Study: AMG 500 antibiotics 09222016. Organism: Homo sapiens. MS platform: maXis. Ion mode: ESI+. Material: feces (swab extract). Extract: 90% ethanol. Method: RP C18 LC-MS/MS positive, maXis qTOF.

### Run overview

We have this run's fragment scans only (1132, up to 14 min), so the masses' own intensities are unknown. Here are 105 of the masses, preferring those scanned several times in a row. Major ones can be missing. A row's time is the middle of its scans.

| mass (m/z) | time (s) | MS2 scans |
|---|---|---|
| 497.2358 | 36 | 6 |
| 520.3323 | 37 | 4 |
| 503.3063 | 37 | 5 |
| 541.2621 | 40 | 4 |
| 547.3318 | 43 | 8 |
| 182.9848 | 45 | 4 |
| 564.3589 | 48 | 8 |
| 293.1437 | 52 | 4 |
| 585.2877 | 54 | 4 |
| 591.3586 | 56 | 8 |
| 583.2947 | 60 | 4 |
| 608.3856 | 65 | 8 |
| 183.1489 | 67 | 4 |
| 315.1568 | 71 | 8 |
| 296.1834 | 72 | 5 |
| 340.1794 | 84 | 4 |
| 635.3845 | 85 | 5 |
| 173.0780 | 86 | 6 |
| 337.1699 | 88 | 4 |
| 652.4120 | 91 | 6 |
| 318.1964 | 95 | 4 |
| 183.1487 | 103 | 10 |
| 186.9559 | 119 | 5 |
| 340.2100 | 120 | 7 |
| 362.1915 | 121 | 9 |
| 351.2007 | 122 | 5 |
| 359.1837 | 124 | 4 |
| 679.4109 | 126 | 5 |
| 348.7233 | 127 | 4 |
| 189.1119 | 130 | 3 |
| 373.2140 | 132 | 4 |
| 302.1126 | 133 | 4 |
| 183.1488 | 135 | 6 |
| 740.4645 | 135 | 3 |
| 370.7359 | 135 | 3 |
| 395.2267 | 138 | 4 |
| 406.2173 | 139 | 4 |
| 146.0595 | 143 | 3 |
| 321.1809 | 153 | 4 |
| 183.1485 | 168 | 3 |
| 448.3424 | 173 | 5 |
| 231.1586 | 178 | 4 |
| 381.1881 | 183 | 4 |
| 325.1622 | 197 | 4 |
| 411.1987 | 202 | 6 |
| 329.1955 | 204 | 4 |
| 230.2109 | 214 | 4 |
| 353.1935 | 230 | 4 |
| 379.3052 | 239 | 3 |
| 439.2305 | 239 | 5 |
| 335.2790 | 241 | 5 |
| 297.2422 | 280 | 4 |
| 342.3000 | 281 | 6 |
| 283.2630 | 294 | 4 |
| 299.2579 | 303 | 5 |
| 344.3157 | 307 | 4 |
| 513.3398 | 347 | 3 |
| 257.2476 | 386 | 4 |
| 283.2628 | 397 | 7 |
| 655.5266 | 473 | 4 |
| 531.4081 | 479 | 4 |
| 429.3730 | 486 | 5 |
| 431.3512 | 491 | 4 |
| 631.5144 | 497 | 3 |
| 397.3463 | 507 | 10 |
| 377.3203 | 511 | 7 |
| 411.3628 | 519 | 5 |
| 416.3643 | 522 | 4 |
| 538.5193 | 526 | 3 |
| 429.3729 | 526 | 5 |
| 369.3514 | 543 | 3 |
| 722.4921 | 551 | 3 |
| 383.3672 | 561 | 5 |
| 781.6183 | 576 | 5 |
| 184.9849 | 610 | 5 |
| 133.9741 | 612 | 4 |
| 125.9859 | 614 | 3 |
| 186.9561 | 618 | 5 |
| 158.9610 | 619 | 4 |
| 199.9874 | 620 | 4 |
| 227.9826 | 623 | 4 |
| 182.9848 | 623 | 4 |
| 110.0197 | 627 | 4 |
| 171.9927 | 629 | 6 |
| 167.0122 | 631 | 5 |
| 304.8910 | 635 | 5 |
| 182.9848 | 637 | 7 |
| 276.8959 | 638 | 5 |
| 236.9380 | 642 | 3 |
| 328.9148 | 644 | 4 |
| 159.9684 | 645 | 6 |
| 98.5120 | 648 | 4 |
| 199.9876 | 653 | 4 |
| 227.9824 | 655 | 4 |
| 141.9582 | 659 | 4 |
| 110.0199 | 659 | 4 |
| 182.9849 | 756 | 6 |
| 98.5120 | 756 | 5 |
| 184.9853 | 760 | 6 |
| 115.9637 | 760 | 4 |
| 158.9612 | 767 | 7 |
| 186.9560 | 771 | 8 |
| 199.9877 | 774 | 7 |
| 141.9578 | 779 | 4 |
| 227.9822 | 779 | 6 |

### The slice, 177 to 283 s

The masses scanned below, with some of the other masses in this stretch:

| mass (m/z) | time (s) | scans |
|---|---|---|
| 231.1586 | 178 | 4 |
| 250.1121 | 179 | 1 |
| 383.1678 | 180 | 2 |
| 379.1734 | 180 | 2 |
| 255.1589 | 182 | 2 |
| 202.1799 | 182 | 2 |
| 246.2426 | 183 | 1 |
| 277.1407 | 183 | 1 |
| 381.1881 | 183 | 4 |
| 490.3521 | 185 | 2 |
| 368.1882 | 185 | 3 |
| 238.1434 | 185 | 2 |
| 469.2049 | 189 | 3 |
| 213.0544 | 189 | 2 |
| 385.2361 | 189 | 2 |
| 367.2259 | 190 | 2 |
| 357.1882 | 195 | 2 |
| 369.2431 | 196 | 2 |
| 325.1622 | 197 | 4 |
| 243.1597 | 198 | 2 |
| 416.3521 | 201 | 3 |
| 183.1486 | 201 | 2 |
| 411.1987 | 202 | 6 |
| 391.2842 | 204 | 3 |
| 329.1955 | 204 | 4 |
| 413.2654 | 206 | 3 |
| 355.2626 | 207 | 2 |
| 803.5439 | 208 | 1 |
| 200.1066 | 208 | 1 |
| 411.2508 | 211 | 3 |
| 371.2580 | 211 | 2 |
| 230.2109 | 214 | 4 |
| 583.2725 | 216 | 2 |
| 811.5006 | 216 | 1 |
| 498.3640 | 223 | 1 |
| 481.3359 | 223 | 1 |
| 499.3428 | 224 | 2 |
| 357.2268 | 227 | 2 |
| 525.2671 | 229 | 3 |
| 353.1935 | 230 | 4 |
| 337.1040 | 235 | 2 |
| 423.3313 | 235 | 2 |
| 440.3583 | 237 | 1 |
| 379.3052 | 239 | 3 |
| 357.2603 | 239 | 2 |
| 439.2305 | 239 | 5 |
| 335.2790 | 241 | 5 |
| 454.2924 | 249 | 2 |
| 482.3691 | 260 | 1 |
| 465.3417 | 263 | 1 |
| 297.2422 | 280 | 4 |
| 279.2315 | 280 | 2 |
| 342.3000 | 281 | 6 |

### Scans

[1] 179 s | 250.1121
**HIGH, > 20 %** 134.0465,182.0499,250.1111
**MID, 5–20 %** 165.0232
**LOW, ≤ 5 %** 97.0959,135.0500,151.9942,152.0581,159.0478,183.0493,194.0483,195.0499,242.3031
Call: Tentative composition C11H16N5S+. A better scan would help confirm this.
Assigned peaks:
m/z 250.1111 precursor
m/z 182.0499 C6H8N5S+ (loss of C5H8)
m/z 165.0232 C6H5N4S+ (loss of C5H11N)
m/z 134.0465 C5H4N5+ (loss of C6H12S)
Candidates for C11H15N5S [M+H]+, with the chance of each:
N-(3-methylbut-2-enyl)-2-methylsulfanyl-7H-purin-6-amine, CSc1nc(NCC=C(C)C)c2[nH]cnc2n1 (0.26)
not listed (0.74)

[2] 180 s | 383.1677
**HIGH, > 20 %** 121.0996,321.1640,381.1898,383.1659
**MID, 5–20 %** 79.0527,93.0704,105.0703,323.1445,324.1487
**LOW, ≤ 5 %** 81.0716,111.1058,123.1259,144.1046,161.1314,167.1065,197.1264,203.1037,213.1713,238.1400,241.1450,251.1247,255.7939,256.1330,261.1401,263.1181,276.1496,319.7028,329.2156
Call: Tentative composition C17H28NaO8+. A better scan would help confirm this.

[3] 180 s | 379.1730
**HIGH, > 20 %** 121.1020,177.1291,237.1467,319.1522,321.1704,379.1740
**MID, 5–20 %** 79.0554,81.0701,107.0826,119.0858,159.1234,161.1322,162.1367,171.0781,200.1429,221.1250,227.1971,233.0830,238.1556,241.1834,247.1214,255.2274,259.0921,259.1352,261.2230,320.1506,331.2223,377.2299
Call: Losses from the precursor: C2H4O2 to 319.1522. By mass alone: 161.1322 C12H17+, 159.1234 C6H15N4O+, 119.0858 C9H11+, 81.0701 C6H9+.

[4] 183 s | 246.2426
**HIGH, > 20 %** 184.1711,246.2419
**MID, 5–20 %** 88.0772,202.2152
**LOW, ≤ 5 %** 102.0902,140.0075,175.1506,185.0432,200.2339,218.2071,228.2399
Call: Composition C14H32NO2+; not identified further.

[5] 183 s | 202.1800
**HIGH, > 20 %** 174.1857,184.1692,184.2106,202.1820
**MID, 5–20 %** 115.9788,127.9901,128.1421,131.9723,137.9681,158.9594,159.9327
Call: C11H24NO2+; most likely C11H23NO2 as [M+H]+. No structure assigned.

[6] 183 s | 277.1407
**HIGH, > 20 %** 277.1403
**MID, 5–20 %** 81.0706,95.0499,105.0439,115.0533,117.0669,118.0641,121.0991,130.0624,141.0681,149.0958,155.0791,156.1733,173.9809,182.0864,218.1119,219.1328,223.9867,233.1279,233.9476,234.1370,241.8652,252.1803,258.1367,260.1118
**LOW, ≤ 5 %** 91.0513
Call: Composition C14H22NaO4+; not identified further. Another ion of the same compound would help confirm this.

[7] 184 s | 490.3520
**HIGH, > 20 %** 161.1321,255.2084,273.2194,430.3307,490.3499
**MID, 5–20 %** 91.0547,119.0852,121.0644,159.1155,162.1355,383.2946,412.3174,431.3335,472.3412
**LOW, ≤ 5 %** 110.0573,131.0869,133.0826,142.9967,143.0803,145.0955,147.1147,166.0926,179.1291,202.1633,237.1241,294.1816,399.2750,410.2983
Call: C29H48NO5+; most likely C29H47NO5 as [M+H]+. No structure assigned. Likely class: Steroids and steroid derivatives.
Assigned peaks:
m/z 490.3499 precursor
m/z 472.3412 C29H46NO4+ (loss of H2O)
m/z 430.3307 C27H44NO3+ (loss of C2H4O2)
m/z 383.2946 C26H39O2+ (loss of C3H9NO3)
m/z 273.2194 C19H29O+
m/z 161.1321 C12H17+
m/z 159.1155 C12H15+
m/z 142.9967 C5H3O5+
m/z 121.0644 C8H9O+
m/z 119.0852 C9H11+
m/z 91.0547 C7H7+
Candidates for C29H47NO5 [M+H]+, with the chance of each:
CC(=O)OC1CC(CO)CNC12OC1CC3C4CCC5CC(O)CCC5(C)C4CCC3(C)C1C2C (in silico) (0.15)
CC(=O)OC1CCC2(C)C(CCC3C2CCC2(C)C3CC3OC4(NCC(CO)CC4O)C(C)C32)C1 (in silico) (0.03)
not listed (0.82)

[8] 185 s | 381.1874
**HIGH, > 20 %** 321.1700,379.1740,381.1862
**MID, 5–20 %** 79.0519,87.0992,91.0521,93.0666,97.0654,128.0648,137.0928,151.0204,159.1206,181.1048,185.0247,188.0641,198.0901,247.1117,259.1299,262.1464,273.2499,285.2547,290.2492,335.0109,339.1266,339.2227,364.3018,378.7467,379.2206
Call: Tentative composition C18H30NaO7+. A better scan would help confirm this.

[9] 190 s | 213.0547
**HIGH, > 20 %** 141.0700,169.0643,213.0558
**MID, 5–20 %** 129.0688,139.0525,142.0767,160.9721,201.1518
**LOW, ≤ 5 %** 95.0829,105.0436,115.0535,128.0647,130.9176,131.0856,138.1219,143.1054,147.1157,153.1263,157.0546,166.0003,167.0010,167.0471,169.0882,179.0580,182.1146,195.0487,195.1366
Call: Losses from the precursor: CO2 to 169.0643. By mass alone: 141.0700 C11H9+, 115.0535 C9H7+, 105.0436 C6H5N2+. Ranked ion formulas (unconfirmed): C13H9O3+ 0.45.

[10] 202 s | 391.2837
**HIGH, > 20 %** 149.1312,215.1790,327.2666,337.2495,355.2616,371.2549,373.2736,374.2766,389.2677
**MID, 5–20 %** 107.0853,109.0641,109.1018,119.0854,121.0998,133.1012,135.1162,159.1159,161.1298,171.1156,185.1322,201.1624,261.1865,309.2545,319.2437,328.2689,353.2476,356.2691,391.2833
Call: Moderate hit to 12-Ketolithocholic acid, C1(O)CCC2(C)C(CCC3C2CC(=O)C2(C)C(C(C)CCC(=O)O)CCC32)C1; C24H38O4 as [M+H]+. The formula is firmer than the structure. Class: Steroids and steroid derivatives.
Assigned peaks:
m/z 391.2833 precursor
m/z 373.2736 C24H37O3+ (loss of H2O)
m/z 356.2691 C24H36O2+•
m/z 355.2616 C24H35O2+ (loss of 2 H2O)
m/z 327.2666 C23H35O+ (loss of CH2O2 + H2O)
m/z 215.1790 C16H23+ (loss of C8H16O4)
m/z 201.1624 C15H21+ (loss of C9H18O4)
m/z 185.1322 C14H17+
m/z 171.1156 C13H15+
m/z 159.1159 C12H15+
m/z 149.1312 C11H17+
m/z 135.1162 C10H15+
m/z 133.1012 C10H13+
m/z 121.0998 C9H13+
m/z 119.0854 C9H11+
m/z 109.1018 C8H13+
m/z 107.0853 C8H11+

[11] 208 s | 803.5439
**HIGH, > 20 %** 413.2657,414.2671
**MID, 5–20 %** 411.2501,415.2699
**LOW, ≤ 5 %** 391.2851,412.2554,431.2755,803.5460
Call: Elutes with scan 10, and together they fit one molecule, C24H38O4, as [M+H]+ there and [2M+Na]+ here. That would make the ion C48H76NaO8+.

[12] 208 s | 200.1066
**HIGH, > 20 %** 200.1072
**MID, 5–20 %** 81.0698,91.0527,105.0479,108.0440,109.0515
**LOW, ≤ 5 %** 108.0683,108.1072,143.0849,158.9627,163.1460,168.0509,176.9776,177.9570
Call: C13H14NO+; most likely C13H13NO as [M+H]+. No structure assigned.

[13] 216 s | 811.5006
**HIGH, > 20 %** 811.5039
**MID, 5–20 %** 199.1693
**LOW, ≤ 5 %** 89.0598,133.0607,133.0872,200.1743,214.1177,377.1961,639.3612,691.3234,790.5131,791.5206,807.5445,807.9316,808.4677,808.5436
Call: [M+Na]+ of C38H76O16; best candidate, uncertain: CCCCCCCCCC(=O)OCCOCCOCCOCCOCCOCCOCCOCCOCCOCCOCCOCCOCCOCCO.
Assigned peaks:
m/z 811.5039 precursor
m/z 377.1961 C21H29O6+
m/z 199.1693 C12H23O2+
m/z 89.0598 C4H9O2+
Candidates for C38H76O16 [M+Na]+, with the chance of each:
CCCCCCCCCC(=O)OCCOCCOCCOCCOCCOCCOCCOCCOCCOCCOCCOCCOCCOCCO (0.65)
not listed (0.35)

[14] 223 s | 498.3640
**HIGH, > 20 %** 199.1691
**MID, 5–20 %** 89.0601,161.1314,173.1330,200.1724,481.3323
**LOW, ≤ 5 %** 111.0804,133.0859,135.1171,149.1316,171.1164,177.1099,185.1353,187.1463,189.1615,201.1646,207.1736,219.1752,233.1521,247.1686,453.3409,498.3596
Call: [M+NH4]+ of C24H48O9; best candidate, uncertain: CCCCCCCCCC(=O)OCCOCCOCCOCCOCCOCCOCCO. Likely class: Fatty Acyls.
Assigned peaks:
m/z 498.3596 precursor
m/z 453.3409 C23H49O8+ (loss of CH3NO)
m/z 199.1691 C12H23O2+
m/z 161.1314 C12H17+
m/z 133.0859 C6H13O3+
m/z 89.0601 C4H9O2+
Candidates for C24H48O9 [M+NH4]+, with the chance of each:
CCCCCCCCCC(=O)OCCOCCOCCOCCOCCOCCOCCO (0.68)
not listed (0.32)

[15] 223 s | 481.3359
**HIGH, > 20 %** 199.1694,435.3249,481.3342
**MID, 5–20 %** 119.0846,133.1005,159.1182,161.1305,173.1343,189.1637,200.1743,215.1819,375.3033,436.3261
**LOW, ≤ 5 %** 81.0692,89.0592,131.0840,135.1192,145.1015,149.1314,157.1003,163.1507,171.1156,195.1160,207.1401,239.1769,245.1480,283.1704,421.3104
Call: Elutes with scan 14, and together they fit one molecule, C24H48O9, as [M+NH4]+ there and [M+H]+ here. That would make the ion C24H49O9+.
Assigned peaks:
m/z 481.3342 precursor
m/z 199.1694 C12H23O2+
m/z 189.1637 C14H21+
m/z 149.1314 C11H17+
m/z 145.1015 C11H13+
m/z 133.1005 C10H13+
m/z 119.0846 C9H11+
m/z 89.0592 C4H9O2+

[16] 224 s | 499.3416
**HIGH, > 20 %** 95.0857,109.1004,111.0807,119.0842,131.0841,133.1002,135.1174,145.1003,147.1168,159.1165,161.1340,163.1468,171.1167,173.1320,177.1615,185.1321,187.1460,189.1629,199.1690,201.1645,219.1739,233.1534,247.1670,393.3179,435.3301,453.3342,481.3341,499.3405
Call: C31H47O5+; most likely C31H46O5 as [M+H]+. No structure assigned. Likely class: Prenol lipids.
Assigned peaks:
m/z 499.3405 precursor
m/z 453.3342 C30H45O3+ (loss of CH2O2)
m/z 233.1534 C15H21O2+
m/z 219.1739 C15H23O+
m/z 199.1690 C12H23O2+
m/z 189.1629 C14H21+
m/z 185.1321 C14H17+
m/z 173.1320 C13H17+
m/z 171.1167 C13H15+
m/z 163.1468 C12H19+
m/z 159.1165 C12H15+
m/z 147.1168 C11H15+
m/z 145.1003 C11H13+
m/z 135.1174 C10H15+
m/z 133.1002 C10H13+
m/z 119.0842 C9H11+
m/z 111.0807 C7H11O+
m/z 109.1004 C8H13+
m/z 95.0857 C7H11+

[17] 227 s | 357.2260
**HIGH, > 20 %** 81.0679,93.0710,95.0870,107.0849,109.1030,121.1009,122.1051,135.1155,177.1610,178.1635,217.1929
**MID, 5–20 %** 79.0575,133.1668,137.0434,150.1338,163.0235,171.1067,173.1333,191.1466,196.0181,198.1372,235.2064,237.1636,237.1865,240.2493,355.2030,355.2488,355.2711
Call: Tentative composition C19H33O6+. A better scan would help confirm this.

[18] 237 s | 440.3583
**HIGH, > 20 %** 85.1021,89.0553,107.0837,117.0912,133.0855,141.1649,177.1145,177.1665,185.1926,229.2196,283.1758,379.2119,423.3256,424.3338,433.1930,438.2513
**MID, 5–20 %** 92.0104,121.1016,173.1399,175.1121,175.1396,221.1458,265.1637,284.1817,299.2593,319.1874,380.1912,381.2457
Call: Tentative composition C22H50NO7+.

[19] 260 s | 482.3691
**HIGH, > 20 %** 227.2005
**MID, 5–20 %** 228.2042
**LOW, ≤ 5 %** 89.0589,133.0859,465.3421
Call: Likely CCCCCCCCCCCC(=O)OCCOCCOCCOCCOCCOCCO or a close isomer (C24H48O8, [M+NH4]+). Likely class: Fatty Acyls.
Assigned peaks:
m/z 465.3421 C24H49O8+ (loss of NH3)
m/z 227.2005 C14H27O2+

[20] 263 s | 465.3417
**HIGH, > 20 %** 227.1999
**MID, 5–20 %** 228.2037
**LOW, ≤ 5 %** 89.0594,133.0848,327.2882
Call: Elutes with scan 19, and together they fit one molecule, C24H48O8, as [M+NH4]+ there and [M+H]+ here. That would make the ion C24H49O8+.
Assigned peaks:
m/z 227.1999 C14H27O2+

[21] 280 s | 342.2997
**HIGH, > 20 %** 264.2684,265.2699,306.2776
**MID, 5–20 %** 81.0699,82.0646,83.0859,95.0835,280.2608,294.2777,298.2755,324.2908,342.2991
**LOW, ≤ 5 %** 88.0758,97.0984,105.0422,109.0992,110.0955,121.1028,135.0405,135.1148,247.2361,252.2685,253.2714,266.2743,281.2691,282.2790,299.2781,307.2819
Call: C20H39NO3, [M+H]+: Cer 18:1;O2/2:0 or an isomer (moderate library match). Double-bond positions are not determined. Belongs to ceramide.
Assigned peaks:
m/z 306.2776 C20H36NO+ (loss of 2 H2O)
m/z 294.2777 C19H36NO+ (loss of CH4O2)
m/z 282.2790 C18H36NO+ (loss of C2H4O2)
m/z 264.2684 C18H34N+ (loss of C2H6O3)
m/z 252.2685 C17H34N+ (loss of C3H6O3)
m/z 83.0859 C6H11+
m/z 82.0646 C5H8N+
m/z 81.0699 C6H9+

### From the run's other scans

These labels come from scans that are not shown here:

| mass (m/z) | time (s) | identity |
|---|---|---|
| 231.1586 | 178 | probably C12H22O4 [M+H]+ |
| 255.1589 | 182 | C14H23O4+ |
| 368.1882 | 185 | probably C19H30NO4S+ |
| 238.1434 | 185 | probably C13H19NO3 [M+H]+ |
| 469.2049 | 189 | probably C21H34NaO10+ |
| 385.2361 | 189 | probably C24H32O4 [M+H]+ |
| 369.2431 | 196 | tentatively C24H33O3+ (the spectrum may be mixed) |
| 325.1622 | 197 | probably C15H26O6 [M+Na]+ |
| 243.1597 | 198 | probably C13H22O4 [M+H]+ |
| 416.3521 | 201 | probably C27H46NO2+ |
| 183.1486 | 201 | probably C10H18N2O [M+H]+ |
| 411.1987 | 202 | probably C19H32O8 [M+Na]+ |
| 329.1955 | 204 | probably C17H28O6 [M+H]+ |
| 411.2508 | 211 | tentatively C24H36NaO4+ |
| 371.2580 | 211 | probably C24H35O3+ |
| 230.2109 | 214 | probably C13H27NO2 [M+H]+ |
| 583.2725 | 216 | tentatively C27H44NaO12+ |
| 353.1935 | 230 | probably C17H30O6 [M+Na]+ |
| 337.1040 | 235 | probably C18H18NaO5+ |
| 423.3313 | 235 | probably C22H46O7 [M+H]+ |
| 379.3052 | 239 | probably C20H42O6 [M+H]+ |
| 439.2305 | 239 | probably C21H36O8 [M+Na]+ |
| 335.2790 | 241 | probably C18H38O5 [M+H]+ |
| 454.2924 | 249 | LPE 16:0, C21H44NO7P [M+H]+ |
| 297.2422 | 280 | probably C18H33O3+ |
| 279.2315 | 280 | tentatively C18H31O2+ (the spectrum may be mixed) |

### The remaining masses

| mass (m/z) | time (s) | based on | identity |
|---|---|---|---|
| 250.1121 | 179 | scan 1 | tentatively C11H16N5S+ |
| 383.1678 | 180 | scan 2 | tentatively C17H28NaO8+ |
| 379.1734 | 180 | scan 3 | not assigned |
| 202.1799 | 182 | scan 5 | probably C11H23NO2 [M+H]+ |
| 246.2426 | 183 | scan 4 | probably C14H32NO2+ |
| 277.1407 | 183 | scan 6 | probably C14H22NaO4+ |
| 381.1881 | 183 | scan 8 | tentatively C18H30NaO7+ |
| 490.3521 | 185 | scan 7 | probably C29H47NO5 [M+H]+ |
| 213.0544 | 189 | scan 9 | not assigned |
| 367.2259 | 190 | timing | probably [M+H-H2O]+ of the molecule that gives 385.2361 (C24H32O4) |
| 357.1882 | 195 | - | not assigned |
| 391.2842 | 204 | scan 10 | tentatively 12-Ketolithocholic acid or an isomer, C24H38O4 [M+H]+ |
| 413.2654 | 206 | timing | probably [M+Na]+ of the molecule that gives 391.2842 (tentatively 12-Ketolithocholic acid or an isomer) |
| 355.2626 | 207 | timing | probably [M+H-2H2O]+ of the molecule that gives 391.2842 (tentatively 12-Ketolithocholic acid or an isomer) |
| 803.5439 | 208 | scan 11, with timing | probably [2M+Na]+ of the molecule that gives 391.2842 (tentatively 12-Ketolithocholic acid or an isomer) |
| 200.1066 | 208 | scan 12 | probably C13H13NO [M+H]+ |
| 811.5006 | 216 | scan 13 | tentatively CCCCCCCCCC(=O)OCCOCCOCCOCCOCCOCCOCCOCCOCCOCCOCCOCCOCCOCCO, C38H76O16 [M+Na]+, usually a lab contaminant |
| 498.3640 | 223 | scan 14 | tentatively CCCCCCCCCC(=O)OCCOCCOCCOCCOCCOCCOCCO, C24H48O9 [M+NH4]+, usually a lab contaminant |
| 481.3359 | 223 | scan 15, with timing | probably [M+H]+ of the molecule that gives 498.3640 (tentatively CCCCCCCCCC(=O)OCCOCCOCCOCCOCCOCCOCCO), usually a lab contaminant |
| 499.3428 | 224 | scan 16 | probably C31H46O5 [M+H]+ |
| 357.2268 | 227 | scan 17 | tentatively C19H33O6+ |
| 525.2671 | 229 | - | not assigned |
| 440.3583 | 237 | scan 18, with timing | probably [M+NH4]+ of the molecule that gives 423.3313 (C22H46O7) |
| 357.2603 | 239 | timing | probably [M+Na]+ of the molecule that gives 335.2790 (C18H38O5) |
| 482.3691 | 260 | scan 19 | likely CCCCCCCCCCCC(=O)OCCOCCOCCOCCOCCOCCO or an isomer, C24H48O8 [M+NH4]+, usually a lab contaminant |
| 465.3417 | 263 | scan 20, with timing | probably [M+H]+ of the molecule that gives 482.3691 (likely CCCCCCCCCCCC(=O)OCCOCCOCCOCCOCCOCCO or an isomer), usually a lab contaminant |
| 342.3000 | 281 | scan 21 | tentatively Cer 18:1;O2/2:0 or an isomer, C20H39NO3 [M+H]+ |

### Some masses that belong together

- At 189 s, 2 masses probably come from one molecule, C24H32O4: 385.2361 [M+H]+ and 367.2259 [M+H-H2O]+.
- At 204 s, 4 masses probably come from one molecule, tentatively 12-Ketolithocholic acid or an isomer (C24H38O4): 391.2842 [M+H]+, 413.2654 [M+Na]+, 355.2626 [M+H-2H2O]+ and 803.5439 [2M+Na]+.
- At 223 s, 2 masses probably come from one molecule, tentatively CCCCCCCCCC(=O)OCCOCCOCCOCCOCCOCCOCCO (C24H48O9), usually a lab contaminant: 498.3640 [M+NH4]+ and 481.3359 [M+H]+.
- At 235 s, 2 masses probably come from one molecule, C22H46O7: 423.3313 [M+H]+ and 440.3583 [M+NH4]+.
- At 241 s, 2 masses probably come from one molecule, C18H38O5: 335.2790 [M+H]+ and 357.2603 [M+Na]+.
- At 260 s, 2 masses probably come from one molecule, likely CCCCCCCCCCCC(=O)OCCOCCOCCOCCOCCOCCO or an isomer (C24H48O8), usually a lab contaminant: 482.3691 [M+NH4]+ and 465.3417 [M+H]+.